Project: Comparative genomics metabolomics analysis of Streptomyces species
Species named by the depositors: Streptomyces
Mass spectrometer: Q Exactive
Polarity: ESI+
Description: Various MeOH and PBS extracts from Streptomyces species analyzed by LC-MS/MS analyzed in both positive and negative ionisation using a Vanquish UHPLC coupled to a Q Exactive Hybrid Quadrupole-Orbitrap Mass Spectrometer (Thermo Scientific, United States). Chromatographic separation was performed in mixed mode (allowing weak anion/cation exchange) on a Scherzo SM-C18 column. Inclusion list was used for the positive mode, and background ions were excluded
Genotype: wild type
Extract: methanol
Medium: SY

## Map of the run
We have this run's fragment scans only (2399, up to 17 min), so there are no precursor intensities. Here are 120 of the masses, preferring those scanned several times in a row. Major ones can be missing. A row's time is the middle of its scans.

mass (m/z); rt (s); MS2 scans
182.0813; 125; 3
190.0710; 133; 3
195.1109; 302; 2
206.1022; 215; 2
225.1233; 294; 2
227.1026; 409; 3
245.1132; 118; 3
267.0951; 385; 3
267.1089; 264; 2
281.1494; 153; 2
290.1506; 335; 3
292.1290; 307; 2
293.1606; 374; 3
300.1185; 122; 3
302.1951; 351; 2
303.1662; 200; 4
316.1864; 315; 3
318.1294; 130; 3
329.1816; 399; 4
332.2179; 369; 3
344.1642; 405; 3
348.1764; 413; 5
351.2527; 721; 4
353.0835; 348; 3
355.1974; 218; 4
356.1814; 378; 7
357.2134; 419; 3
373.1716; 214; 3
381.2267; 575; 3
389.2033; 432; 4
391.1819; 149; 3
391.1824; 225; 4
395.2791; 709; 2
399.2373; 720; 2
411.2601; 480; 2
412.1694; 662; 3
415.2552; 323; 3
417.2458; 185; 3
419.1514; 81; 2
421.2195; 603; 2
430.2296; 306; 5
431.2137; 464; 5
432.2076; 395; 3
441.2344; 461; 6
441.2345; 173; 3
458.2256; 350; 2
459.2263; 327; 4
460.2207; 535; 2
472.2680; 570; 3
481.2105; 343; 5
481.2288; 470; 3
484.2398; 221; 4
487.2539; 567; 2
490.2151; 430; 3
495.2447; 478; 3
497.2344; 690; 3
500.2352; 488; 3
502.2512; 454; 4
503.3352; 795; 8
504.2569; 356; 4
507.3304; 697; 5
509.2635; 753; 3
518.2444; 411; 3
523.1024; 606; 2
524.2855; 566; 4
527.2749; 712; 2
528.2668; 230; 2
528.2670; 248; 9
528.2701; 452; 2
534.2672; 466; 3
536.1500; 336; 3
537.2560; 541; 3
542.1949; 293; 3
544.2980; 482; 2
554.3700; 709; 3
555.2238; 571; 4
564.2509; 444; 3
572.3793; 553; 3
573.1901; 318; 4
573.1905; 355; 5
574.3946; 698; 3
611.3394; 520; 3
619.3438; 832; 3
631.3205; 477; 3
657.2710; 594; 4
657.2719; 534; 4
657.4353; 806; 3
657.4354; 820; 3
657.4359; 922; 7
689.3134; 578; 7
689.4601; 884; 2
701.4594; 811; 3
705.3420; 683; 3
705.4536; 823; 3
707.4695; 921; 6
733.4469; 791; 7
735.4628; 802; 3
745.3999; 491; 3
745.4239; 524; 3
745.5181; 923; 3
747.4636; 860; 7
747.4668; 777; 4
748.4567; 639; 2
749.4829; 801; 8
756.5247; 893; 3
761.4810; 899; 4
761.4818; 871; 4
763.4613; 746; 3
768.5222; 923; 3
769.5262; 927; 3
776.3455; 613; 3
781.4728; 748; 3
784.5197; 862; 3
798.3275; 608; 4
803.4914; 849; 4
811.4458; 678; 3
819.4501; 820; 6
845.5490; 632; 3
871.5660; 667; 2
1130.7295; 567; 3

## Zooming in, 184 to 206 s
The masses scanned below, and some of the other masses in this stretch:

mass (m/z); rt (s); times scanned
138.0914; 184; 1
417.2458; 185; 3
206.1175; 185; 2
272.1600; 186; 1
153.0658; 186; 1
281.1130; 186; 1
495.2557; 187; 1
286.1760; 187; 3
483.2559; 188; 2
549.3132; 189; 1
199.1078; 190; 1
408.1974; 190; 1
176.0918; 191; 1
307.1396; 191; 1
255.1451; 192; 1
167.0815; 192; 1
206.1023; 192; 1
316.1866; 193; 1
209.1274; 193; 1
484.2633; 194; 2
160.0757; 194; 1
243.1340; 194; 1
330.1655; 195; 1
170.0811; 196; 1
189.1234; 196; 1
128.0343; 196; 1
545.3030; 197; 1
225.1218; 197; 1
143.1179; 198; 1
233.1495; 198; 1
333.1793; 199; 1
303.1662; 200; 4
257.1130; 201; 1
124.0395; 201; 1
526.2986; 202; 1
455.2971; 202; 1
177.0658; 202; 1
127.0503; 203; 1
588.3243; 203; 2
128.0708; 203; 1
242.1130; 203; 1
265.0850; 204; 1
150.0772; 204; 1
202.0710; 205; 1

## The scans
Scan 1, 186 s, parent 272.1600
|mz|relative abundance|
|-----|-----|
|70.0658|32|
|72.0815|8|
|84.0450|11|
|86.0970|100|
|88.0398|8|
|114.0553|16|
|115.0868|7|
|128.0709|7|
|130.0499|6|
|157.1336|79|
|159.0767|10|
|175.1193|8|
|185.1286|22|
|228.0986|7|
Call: Small ions: 159.0767 C6H11N2O3+, 157.1336 C8H17N2O+, 130.0499 C5H8NO3+, 128.0709 C6H10NO2+, 115.0868 C5H11N2O+, 114.0553 C5H8NO2+, 88.0398 C3H6NO2+, 86.0970 C5H12N+. Commonly read as 86.0970 (leucine or isoleucine immonium), though other structures fit.

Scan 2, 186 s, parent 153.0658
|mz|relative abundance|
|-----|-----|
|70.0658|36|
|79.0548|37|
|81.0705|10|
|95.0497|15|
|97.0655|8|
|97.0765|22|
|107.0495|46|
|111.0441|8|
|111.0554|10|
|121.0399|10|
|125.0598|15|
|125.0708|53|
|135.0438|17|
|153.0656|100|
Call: Ion formula C7H9N2O2+; adduct and structure open. (p = 0.98).
Peak assignments:
70.0658 C4H8N+ (C3HNO2 lost)
79.0548 C6H7+ (CH2N2O2 lost)
81.0705 C6H9+ (CN2O2 lost)
95.0497 C6H7O+ (CH2N2O lost)
97.0655 C6H9O+ (CN2O lost)
97.0765 C5H9N2+ (C2O2 lost)
111.0441 C6H7O2+ (CH2N2 lost)
111.0554 C5H7N2O+ (C2H2O lost)
121.0399 C6H5N2O+ (CH4O lost)
125.0708 C6H9N2O+ (CO lost)
153.0656 precursor

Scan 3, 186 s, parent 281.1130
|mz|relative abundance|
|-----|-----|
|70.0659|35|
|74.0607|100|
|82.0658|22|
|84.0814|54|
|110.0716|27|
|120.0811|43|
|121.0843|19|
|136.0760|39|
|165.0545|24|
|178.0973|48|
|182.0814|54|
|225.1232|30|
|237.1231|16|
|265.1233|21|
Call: Likely formula C13H16N2O5 ([M+H]+, ion C13H17N2O5+). (p = 0.83).
Peak assignments:
70.0659 C4H8N+
74.0607 C3H8NO+
82.0658 C5H8N+
84.0814 C5H10N+
120.0811 C8H10N+
136.0760 C8H10NO+
165.0545 C9H9O3+
182.0814 C9H12NO3+ (C4H5NO2 lost)
225.1232 C11H17N2O3+ (C2O2 lost)
237.1231 C12H17N2O3+ (CO2 lost)

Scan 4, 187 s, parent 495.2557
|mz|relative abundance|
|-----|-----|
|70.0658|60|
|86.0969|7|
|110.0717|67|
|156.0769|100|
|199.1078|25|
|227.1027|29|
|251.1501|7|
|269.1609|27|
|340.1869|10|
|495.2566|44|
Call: Likely formula C22H34N6O7 ([M+H]+, ion C22H35N6O7+). (p = 1.00). Class: Polypeptides.
Peak assignments:
70.0658 C4H8N+
86.0969 C5H12N+
110.0717 C5H8N3+
156.0769 C6H10N3O2+
199.1078 C9H15N2O3+
227.1027 C10H15N2O4+
340.1869 C16H26N3O5+
495.2566 precursor

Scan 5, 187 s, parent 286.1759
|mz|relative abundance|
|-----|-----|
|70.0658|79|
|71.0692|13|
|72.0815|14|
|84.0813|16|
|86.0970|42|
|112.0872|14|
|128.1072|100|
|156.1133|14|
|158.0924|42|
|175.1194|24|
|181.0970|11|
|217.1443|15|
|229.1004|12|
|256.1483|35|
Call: Tentative composition C13H24N3O4+. (p = 0.60).
Peak assignments:
70.0658 C4H8N+
72.0815 C4H10N+
84.0813 C5H10N+
86.0970 C5H12N+
112.0872 C5H10N3+
128.1072 C7H14NO+
156.1133 C7H14N3O+
158.0924 C6H12N3O2+
181.0970 C9H13N2O2+
217.1443 C11H21O4+ (C2H3N3 lost)

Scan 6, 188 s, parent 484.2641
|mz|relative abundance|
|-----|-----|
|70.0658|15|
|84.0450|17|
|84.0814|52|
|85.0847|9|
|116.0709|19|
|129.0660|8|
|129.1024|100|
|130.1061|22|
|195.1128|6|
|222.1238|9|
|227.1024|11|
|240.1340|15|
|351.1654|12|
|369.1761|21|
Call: Small ions: 129.1024 C6H13N2O+, 129.0660 C5H9N2O2+, 116.0709 C5H10NO2+, 84.0814 C5H10N+, 84.0450 C4H6NO+. Commonly read as 84.0814 (lysine or pipecolate immonium), 84.0450 (glutamate or glutamine fragment), though other structures fit.

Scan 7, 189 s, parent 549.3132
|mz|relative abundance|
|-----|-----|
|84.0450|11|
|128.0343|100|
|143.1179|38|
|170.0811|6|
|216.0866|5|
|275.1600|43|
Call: Small ions: 170.0811 C8H12NO3+, 143.1179 C7H15N2O+, 128.0343 C5H6NO3+, 84.0450 C4H6NO+.

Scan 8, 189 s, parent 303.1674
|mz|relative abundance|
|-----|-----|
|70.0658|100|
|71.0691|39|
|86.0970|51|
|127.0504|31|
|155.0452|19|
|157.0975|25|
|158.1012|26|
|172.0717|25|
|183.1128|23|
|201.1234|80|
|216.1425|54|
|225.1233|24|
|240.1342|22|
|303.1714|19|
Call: Tentative composition C12H23N4O5+. This scan alone may not settle the call. (p = 0.67).
Peak assignments:
70.0658 C4H8N+
86.0970 C5H12N+
127.0504 C5H7N2O2+
155.0452 C6H7N2O3+
157.0975 C7H13N2O2+
172.0717 C6H10N3O3+
183.1128 C9H15N2O2+
201.1234 C9H17N2O3+
225.1233 C11H17N2O3+ (CH6N2O2 lost)
240.1342 C11H18N3O3+ (CH5NO2 lost)

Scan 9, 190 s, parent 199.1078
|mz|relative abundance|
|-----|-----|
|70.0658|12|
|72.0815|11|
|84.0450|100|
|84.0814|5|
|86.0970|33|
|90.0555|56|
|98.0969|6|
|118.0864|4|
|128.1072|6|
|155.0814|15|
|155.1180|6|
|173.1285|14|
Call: Ion formula C9H15N2O3+; adduct and structure open. (p = 0.99).
Peak assignments:
70.0658 C4H8N+
72.0815 C4H10N+
84.0450 C4H6NO+
84.0814 C5H10N+
86.0970 C5H12N+
90.0555 C3H8NO2+
98.0969 C6H12N+
118.0864 C5H12NO2+ (C4H3NO lost)
128.1072 C7H14NO+ (C2HNO2 lost)
155.0814 C7H11N2O2+ (C2H4O lost)
155.1180 C8H15N2O+ (CO2 lost)

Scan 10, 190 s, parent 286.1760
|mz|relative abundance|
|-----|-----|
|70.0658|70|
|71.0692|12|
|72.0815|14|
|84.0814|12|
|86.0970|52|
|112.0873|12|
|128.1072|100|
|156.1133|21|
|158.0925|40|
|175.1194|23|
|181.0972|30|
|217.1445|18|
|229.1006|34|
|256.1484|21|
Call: Tentative composition C13H24N3O4+. (p = 0.63).
Peak assignments:
70.0658 C4H8N+
72.0815 C4H10N+
84.0814 C5H10N+
86.0970 C5H12N+
112.0873 C5H10N3+
128.1072 C7H14NO+
156.1133 C7H14N3O+
158.0925 C6H12N3O2+
181.0972 C9H13N2O2+
217.1445 C11H21O4+ (C2H3N3 lost)

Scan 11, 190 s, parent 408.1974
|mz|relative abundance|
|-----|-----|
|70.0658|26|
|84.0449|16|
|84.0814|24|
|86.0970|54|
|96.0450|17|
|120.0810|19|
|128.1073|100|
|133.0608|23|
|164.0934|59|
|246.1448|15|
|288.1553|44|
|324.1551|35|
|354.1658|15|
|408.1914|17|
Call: Precursor loses 3 H2O to 354.1658, C6H10O5 to 246.1448. Small ions: 164.0934 C7H10N5+, 128.1073 C7H14NO+, 120.0810 C8H10N+, 96.0450 C5H6NO+, 86.0970 C5H12N+, 84.0814 C5H10N+, 84.0449 C4H6NO+. Commonly read as 120.0810 (phenylalanine immonium), 86.0970 (leucine or isoleucine immonium), 84.0814 (lysine or pipecolate immonium), though other structures fit.

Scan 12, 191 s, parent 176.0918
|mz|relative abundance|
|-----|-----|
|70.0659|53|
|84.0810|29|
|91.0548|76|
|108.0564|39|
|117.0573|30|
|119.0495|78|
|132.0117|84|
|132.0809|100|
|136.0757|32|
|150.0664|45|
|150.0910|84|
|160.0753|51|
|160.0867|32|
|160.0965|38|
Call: Likely formula C7H13NO4 ([M+H]+, ion C7H14NO4+). Much of the strong signal is not assigned to this ion.

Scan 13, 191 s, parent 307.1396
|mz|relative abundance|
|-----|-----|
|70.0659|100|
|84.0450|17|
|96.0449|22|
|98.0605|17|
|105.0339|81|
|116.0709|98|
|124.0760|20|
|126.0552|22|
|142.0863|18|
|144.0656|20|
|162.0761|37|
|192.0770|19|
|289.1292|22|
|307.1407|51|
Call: Tentative composition C14H19N4O4+. (p = 0.68).
Peak assignments:
70.0659 C4H8N+
84.0450 C4H6NO+
96.0449 C5H6NO+
98.0605 C5H8NO+
105.0339 C7H5O+
116.0709 C5H10NO2+
124.0760 C7H10NO+
126.0552 C6H8NO2+
142.0863 C7H12NO2+
144.0656 C6H10NO3+
162.0761 C6H12NO4+
192.0770 C9H10N3O2+
289.1292 C14H17N4O3+ (H2O lost)
307.1407 precursor

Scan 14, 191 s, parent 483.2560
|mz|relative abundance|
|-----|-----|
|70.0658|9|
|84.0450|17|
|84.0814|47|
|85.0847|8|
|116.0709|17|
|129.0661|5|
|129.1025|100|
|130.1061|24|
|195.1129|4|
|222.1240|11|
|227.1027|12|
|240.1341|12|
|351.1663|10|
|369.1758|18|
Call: Likely formula C21H34N6O7 ([M+H]+, ion C21H35N6O7+). (p = 0.94).
Chance of each structure for C21H34N6O7 [M+H]+:
NCCCCC(NC(=O)C(CCC(N)=O)NC(=O)C1CCC(=O)N1)C(=O)N1CCCC1C(=O)O (in silico), p=20%
something else, p=80%
Peak assignments:
70.0658 C4H8N+
84.0450 C4H6NO+
84.0814 C5H10N+
116.0709 C5H10NO2+
129.0661 C5H9N2O2+
129.1025 C6H13N2O+
195.1129 C10H15N2O2+
222.1240 C11H16N3O2+
227.1027 C10H15N2O4+
240.1341 C11H18N3O3+
351.1663 C16H23N4O5+

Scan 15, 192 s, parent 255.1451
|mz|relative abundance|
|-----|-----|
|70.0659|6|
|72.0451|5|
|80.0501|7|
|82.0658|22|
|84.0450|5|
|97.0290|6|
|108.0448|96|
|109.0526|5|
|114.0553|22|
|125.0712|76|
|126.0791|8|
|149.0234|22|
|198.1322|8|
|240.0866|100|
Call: Tentative composition C11H19N4O3+. (p = 0.55).
Peak assignments:
70.0659 C4H8N+
72.0451 C3H6NO+
80.0501 C5H6N+
82.0658 C5H8N+
84.0450 C4H6NO+
97.0290 C5H5O2+
108.0448 C6H6NO+
114.0553 C5H8NO2+
125.0712 C6H9N2O+

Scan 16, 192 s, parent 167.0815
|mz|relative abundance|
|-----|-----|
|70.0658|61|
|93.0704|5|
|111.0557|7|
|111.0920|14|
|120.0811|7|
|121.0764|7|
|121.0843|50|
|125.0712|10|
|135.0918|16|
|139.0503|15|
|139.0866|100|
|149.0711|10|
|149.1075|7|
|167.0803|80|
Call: Precursor loses CO to 139.0866, C2H4 to 139.0503, C2H2O to 125.0712. Small ions: 139.0866 C7H11N2O+, 139.0503 C6H7N2O2+, 135.0918 C8H11N2+, 125.0712 C6H9N2O+, 121.0764 C7H9N2+, 120.0811 C8H10N+, 111.0920 C6H11N2+, 111.0557 C5H7N2O+.

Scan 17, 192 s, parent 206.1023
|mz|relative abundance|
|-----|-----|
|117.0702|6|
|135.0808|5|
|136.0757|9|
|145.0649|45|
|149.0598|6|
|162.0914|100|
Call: Tentative composition C8H16NO5+. This scan alone may not settle the call. Much of the strong signal is not assigned to this ion.

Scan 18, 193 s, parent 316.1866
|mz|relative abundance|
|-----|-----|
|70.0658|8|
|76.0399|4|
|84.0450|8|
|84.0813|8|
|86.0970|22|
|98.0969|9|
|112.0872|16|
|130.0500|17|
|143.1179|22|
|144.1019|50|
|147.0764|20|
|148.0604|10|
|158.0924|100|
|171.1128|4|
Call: Likely formula C14H25N3O5 ([M+H]+, ion C14H26N3O5+). (p = 0.76).
Peak assignments:
70.0658 C4H8N+
76.0399 C2H6NO2+
84.0450 C4H6NO+
84.0813 C5H10N+
86.0970 C5H12N+
98.0969 C6H12N+
112.0872 C5H10N3+
130.0500 C5H8NO3+
143.1179 C7H15N2O+
144.1019 C7H14NO2+
147.0764 C5H11N2O3+
148.0604 C5H10NO4+
158.0924 C6H12N3O2+
171.1128 C8H15N2O2+

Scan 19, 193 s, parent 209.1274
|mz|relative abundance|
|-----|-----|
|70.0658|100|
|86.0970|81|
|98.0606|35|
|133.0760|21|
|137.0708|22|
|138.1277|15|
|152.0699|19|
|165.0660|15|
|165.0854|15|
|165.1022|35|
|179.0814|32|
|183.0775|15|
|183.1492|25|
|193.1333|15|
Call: Ion formula C11H17N2O2+; adduct and structure open. (p = 0.99). Class: Carboxylic acids and derivatives.
Peak assignments:
70.0658 C4H8N+
86.0970 C5H12N+
98.0606 C5H8NO+
133.0760 C8H9N2+ (C3H8O2 lost)
137.0708 C7H9N2O+ (C4H8O lost)
138.1277 C9H16N+ (C2HNO2 lost)
152.0699 C8H10NO2+ (C3H7N lost)
165.0660 C8H9N2O2+ (C3H8 lost)
165.1022 C9H13N2O+ (C2H4O lost)
179.0814 C9H11N2O2+ (C2H6 lost)

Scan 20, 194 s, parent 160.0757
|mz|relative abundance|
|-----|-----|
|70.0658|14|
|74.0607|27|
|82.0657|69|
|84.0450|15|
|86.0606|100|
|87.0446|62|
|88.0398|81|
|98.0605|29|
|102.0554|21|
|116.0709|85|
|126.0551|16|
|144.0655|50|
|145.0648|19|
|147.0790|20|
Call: Ion formula C10H10NO+; adduct and structure open. This scan alone may not settle the call. Much of the strong signal is not assigned to this ion.

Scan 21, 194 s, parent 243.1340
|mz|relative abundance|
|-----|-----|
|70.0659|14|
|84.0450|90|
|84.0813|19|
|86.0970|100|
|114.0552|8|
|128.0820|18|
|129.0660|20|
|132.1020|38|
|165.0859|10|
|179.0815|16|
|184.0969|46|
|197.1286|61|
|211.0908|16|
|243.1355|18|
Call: Ion formula C11H19N2O4+; adduct and structure open. (p = 1.00). Class: Carboxylic acids and derivatives.
Peak assignments:
70.0659 C4H8N+
84.0450 C4H6NO+
84.0813 C5H10N+
86.0970 C5H12N+
114.0552 C5H8NO2+
129.0660 C5H9N2O2+
132.1020 C6H14NO2+
179.0815 C9H11N2O2+
184.0969 C9H14NO3+ (C2H5NO lost)
197.1286 C10H17N2O2+ (CH2O2 lost)
243.1355 precursor

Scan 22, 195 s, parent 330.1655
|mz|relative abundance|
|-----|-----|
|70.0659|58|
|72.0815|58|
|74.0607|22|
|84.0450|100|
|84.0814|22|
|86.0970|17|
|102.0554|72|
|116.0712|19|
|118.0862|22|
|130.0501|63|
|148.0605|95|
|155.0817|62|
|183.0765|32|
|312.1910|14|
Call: Likely formula C14H23N3O6 ([M+H]+, ion C14H24N3O6+). (p = 0.92).
Peak assignments:
70.0659 C4H8N+
72.0815 C4H10N+
74.0607 C3H8NO+
84.0450 C4H6NO+
84.0814 C5H10N+
86.0970 C5H12N+
102.0554 C4H8NO2+
116.0712 C5H10NO2+
118.0862 C5H12NO2+
130.0501 C5H8NO3+
148.0605 C5H10NO4+
155.0817 C7H11N2O2+
183.0765 C8H11N2O3+

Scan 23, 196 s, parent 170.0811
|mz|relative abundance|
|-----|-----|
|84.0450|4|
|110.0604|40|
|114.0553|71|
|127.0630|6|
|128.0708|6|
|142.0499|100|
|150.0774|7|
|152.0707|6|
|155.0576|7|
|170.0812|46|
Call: Ion formula C8H12NO3+; adduct and structure open. (p = 1.00).
Peak assignments:
84.0450 C4H6NO+ (C4H6O2 lost)
110.0604 C6H8NO+ (C2H4O2 lost)
114.0553 C5H8NO2+ (C3H4O lost)
128.0708 C6H10NO2+ (C2H2O lost)
142.0499 C6H8NO3+ (C2H4 lost)
152.0707 C8H10NO2+ (H2O lost)
170.0812 precursor

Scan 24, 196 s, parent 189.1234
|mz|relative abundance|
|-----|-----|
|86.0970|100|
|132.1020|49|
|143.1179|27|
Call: Likely formula C8H16N2O3 ([M+H]+, ion C8H17N2O3+). (p = 0.98). Class: Carboxylic acids and derivatives.
Chance of each structure for C8H16N2O3 [M+H]+:
Gly-Ile, CCC(C)C(NC(=O)CN)C(=O)O, p=16%
Gly-Leu, CC(C)CC(NC(=O)CN)C(=O)O, p=12%
something else, p=72%
Peak assignments:
86.0970 C5H12N+
132.1020 C6H14NO2+ (C2H3NO lost)
143.1179 C7H15N2O+ (CH2O2 lost)

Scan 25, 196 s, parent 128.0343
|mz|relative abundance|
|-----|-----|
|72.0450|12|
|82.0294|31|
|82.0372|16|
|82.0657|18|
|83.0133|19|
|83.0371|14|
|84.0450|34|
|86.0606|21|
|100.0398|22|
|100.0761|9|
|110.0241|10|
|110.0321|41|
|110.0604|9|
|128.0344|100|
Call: Likely formula C5H5NO3 ([M+H]+, ion C5H6NO3+). (p = 0.81).
Peak assignments:
72.0450 C3H6NO+ (C2O2 lost)
82.0294 C4H4NO+ (CH2O2 lost)
83.0133 C4H3O2+ (CH3NO lost)
84.0450 C4H6NO+ (CO2 lost)
100.0398 C4H6NO2+ (CO lost)
110.0241 C5H4NO2+ (H2O lost)
128.0344 precursor

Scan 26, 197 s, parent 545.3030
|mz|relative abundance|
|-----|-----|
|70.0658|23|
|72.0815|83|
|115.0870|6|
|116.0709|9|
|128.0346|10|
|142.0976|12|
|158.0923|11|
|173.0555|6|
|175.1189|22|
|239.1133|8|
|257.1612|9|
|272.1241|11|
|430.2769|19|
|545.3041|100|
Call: Small ions: 158.0923 C6H12N3O2+, 142.0976 C6H12N3O+, 128.0346 C5H6NO3+, 116.0709 C5H10NO2+, 115.0870 C5H11N2O+.

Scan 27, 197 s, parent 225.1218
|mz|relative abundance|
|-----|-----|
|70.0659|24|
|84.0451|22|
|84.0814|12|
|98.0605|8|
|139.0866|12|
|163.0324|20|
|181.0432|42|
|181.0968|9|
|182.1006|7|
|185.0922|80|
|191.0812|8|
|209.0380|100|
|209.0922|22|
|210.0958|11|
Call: Small ions: 139.0866 C7H11N2O+, 98.0605 C5H8NO+, 84.0814 C5H10N+.

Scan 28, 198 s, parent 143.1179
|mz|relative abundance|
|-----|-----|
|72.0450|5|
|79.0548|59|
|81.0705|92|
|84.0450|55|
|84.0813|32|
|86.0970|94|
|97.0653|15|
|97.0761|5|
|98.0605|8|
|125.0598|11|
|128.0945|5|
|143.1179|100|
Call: Ion formula C7H15N2O+; adduct and structure open. (p = 1.00).
Peak assignments:
72.0450 C3H6NO+ (C4H9N lost)
79.0548 C6H7+
81.0705 C6H9+ (CH6N2O lost)
84.0450 C4H6NO+ (C3H9N lost)
84.0813 C5H10N+ (C2H5NO lost)
86.0970 C5H12N+ (C2H3NO lost)
97.0653 C6H9O+ (CH6N2 lost)
97.0761 C5H9N2+ (C2H6O lost)
98.0605 C5H8NO+ (C2H7N lost)
143.1179 precursor

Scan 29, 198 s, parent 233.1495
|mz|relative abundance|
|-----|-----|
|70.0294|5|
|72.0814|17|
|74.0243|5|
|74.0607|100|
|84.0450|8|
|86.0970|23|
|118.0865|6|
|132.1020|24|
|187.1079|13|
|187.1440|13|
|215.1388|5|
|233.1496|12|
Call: Likely formula C10H20N2O4 ([M+H]+, ion C10H21N2O4+). (p = 0.94). Class: Carboxylic acids and derivatives.
Peak assignments:
70.0294 C3H4NO+
72.0814 C4H10N+
74.0243 C2H4NO2+
74.0607 C3H8NO+
84.0450 C4H6NO+
86.0970 C5H12N+
118.0865 C5H12NO2+
132.1020 C6H14NO2+
187.1079 C8H15N2O3+ (C2H6O lost)
187.1440 C9H19N2O2+ (CH2O2 lost)
215.1388 C10H19N2O3+ (H2O lost)
233.1496 precursor

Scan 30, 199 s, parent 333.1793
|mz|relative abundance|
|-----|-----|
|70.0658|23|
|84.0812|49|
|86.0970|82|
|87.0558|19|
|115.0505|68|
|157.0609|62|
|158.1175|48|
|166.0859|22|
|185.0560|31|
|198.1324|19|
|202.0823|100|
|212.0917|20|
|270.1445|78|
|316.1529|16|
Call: Precursor loses NH3 to 316.1529. Small ions: 158.1175 C8H16NO2+, 157.0609 C6H9N2O3+, 115.0505 C4H7N2O2+, 87.0558 C3H7N2O+, 86.0970 C5H12N+, 84.0812 C5H10N+. Commonly read as 86.0970 (leucine or isoleucine immonium), 84.0812 (lysine or pipecolate immonium), though other structures fit.

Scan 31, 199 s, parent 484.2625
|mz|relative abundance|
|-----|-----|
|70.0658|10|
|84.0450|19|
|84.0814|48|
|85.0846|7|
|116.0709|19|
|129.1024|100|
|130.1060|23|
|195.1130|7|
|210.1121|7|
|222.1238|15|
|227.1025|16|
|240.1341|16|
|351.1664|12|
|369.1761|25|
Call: Tentative formulas, best first: C27H38N3O3S+, score 0.19. Small ions: 129.1024 C6H13N2O+, 116.0709 C5H10NO2+, 84.0814 C5H10N+, 84.0450 C4H6NO+. Commonly read as 84.0814 (lysine or pipecolate immonium), 84.0450 (glutamate or glutamine fragment), though other structures fit.

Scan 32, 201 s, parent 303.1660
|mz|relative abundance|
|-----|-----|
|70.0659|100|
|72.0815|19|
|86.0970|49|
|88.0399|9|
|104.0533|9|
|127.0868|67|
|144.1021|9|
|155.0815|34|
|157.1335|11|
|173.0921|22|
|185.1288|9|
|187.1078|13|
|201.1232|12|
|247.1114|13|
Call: Tentative composition C12H23N4O5+. (p = 0.77).
Peak assignments:
70.0659 C4H8N+
72.0815 C4H10N+
86.0970 C5H12N+
88.0399 C3H6NO2+
127.0868 C6H11N2O+
144.1021 C7H14NO2+
155.0815 C7H11N2O2+
157.1335 C8H17N2O+
173.0921 C7H13N2O3+
185.1288 C9H17N2O2+
187.1078 C8H15N2O3+
201.1232 C9H17N2O3+

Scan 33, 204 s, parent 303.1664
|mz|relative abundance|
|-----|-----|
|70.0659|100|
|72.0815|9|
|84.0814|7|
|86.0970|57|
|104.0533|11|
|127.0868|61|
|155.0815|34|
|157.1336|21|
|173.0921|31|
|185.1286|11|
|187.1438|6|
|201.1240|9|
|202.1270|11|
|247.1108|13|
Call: Tentative composition C12H23N4O5+. (p = 0.77).
Peak assignments:
70.0659 C4H8N+
72.0815 C4H10N+
84.0814 C5H10N+
86.0970 C5H12N+
127.0868 C6H11N2O+
155.0815 C7H11N2O2+
157.1336 C8H17N2O+
173.0921 C7H13N2O3+
185.1286 C9H17N2O2+
187.1438 C9H19N2O2+
201.1240 C9H17N2O3+

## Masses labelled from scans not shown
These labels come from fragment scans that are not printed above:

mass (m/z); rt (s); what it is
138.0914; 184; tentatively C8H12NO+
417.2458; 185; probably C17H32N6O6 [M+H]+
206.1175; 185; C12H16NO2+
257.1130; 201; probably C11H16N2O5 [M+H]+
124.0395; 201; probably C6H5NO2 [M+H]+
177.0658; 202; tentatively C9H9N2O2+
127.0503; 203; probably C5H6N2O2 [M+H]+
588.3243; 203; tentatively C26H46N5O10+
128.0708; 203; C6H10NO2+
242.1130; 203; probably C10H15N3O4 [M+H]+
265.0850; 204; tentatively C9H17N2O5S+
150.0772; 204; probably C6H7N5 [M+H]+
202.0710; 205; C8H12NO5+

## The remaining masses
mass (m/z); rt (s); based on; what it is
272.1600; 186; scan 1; unlabelled
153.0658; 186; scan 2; C7H9N2O2+
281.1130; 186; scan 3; probably C13H16N2O5 [M+H]+
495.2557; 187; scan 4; probably C22H34N6O7 [M+H]+
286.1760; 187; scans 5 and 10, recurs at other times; tentatively C13H24N3O4+ (perhaps background, or a peak's tail)
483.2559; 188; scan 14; probably C21H34N6O7 [M+H]+
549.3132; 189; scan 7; unlabelled
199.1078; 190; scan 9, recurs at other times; C9H15N2O3+ (perhaps background, or a peak's tail)
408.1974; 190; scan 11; unlabelled
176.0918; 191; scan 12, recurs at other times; probably C7H13NO4 [M+H]+ (the spectrum may be mixed) (perhaps background, or a peak's tail)
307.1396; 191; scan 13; tentatively C14H19N4O4+
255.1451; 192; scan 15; tentatively C11H19N4O3+
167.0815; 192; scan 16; unlabelled
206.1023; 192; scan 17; tentatively C8H16NO5+ (the spectrum may be mixed)
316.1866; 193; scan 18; probably C14H25N3O5 [M+H]+
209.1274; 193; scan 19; C11H17N2O2+
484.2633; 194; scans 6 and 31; unlabelled
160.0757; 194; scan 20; probably C10H10NO+ (the spectrum may be mixed)
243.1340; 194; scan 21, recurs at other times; C11H19N2O4+ (perhaps background, or a peak's tail)
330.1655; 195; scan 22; probably C14H23N3O6 [M+H]+
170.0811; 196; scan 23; C8H12NO3+
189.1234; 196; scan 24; probably C8H16N2O3 [M+H]+
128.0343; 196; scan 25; probably C5H5NO3 [M+H]+
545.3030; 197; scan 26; unlabelled
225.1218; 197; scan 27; unlabelled
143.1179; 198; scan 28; C7H15N2O+
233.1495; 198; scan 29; probably C10H20N2O4 [M+H]+
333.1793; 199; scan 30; unlabelled
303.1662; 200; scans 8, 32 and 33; tentatively C12H23N4O5+
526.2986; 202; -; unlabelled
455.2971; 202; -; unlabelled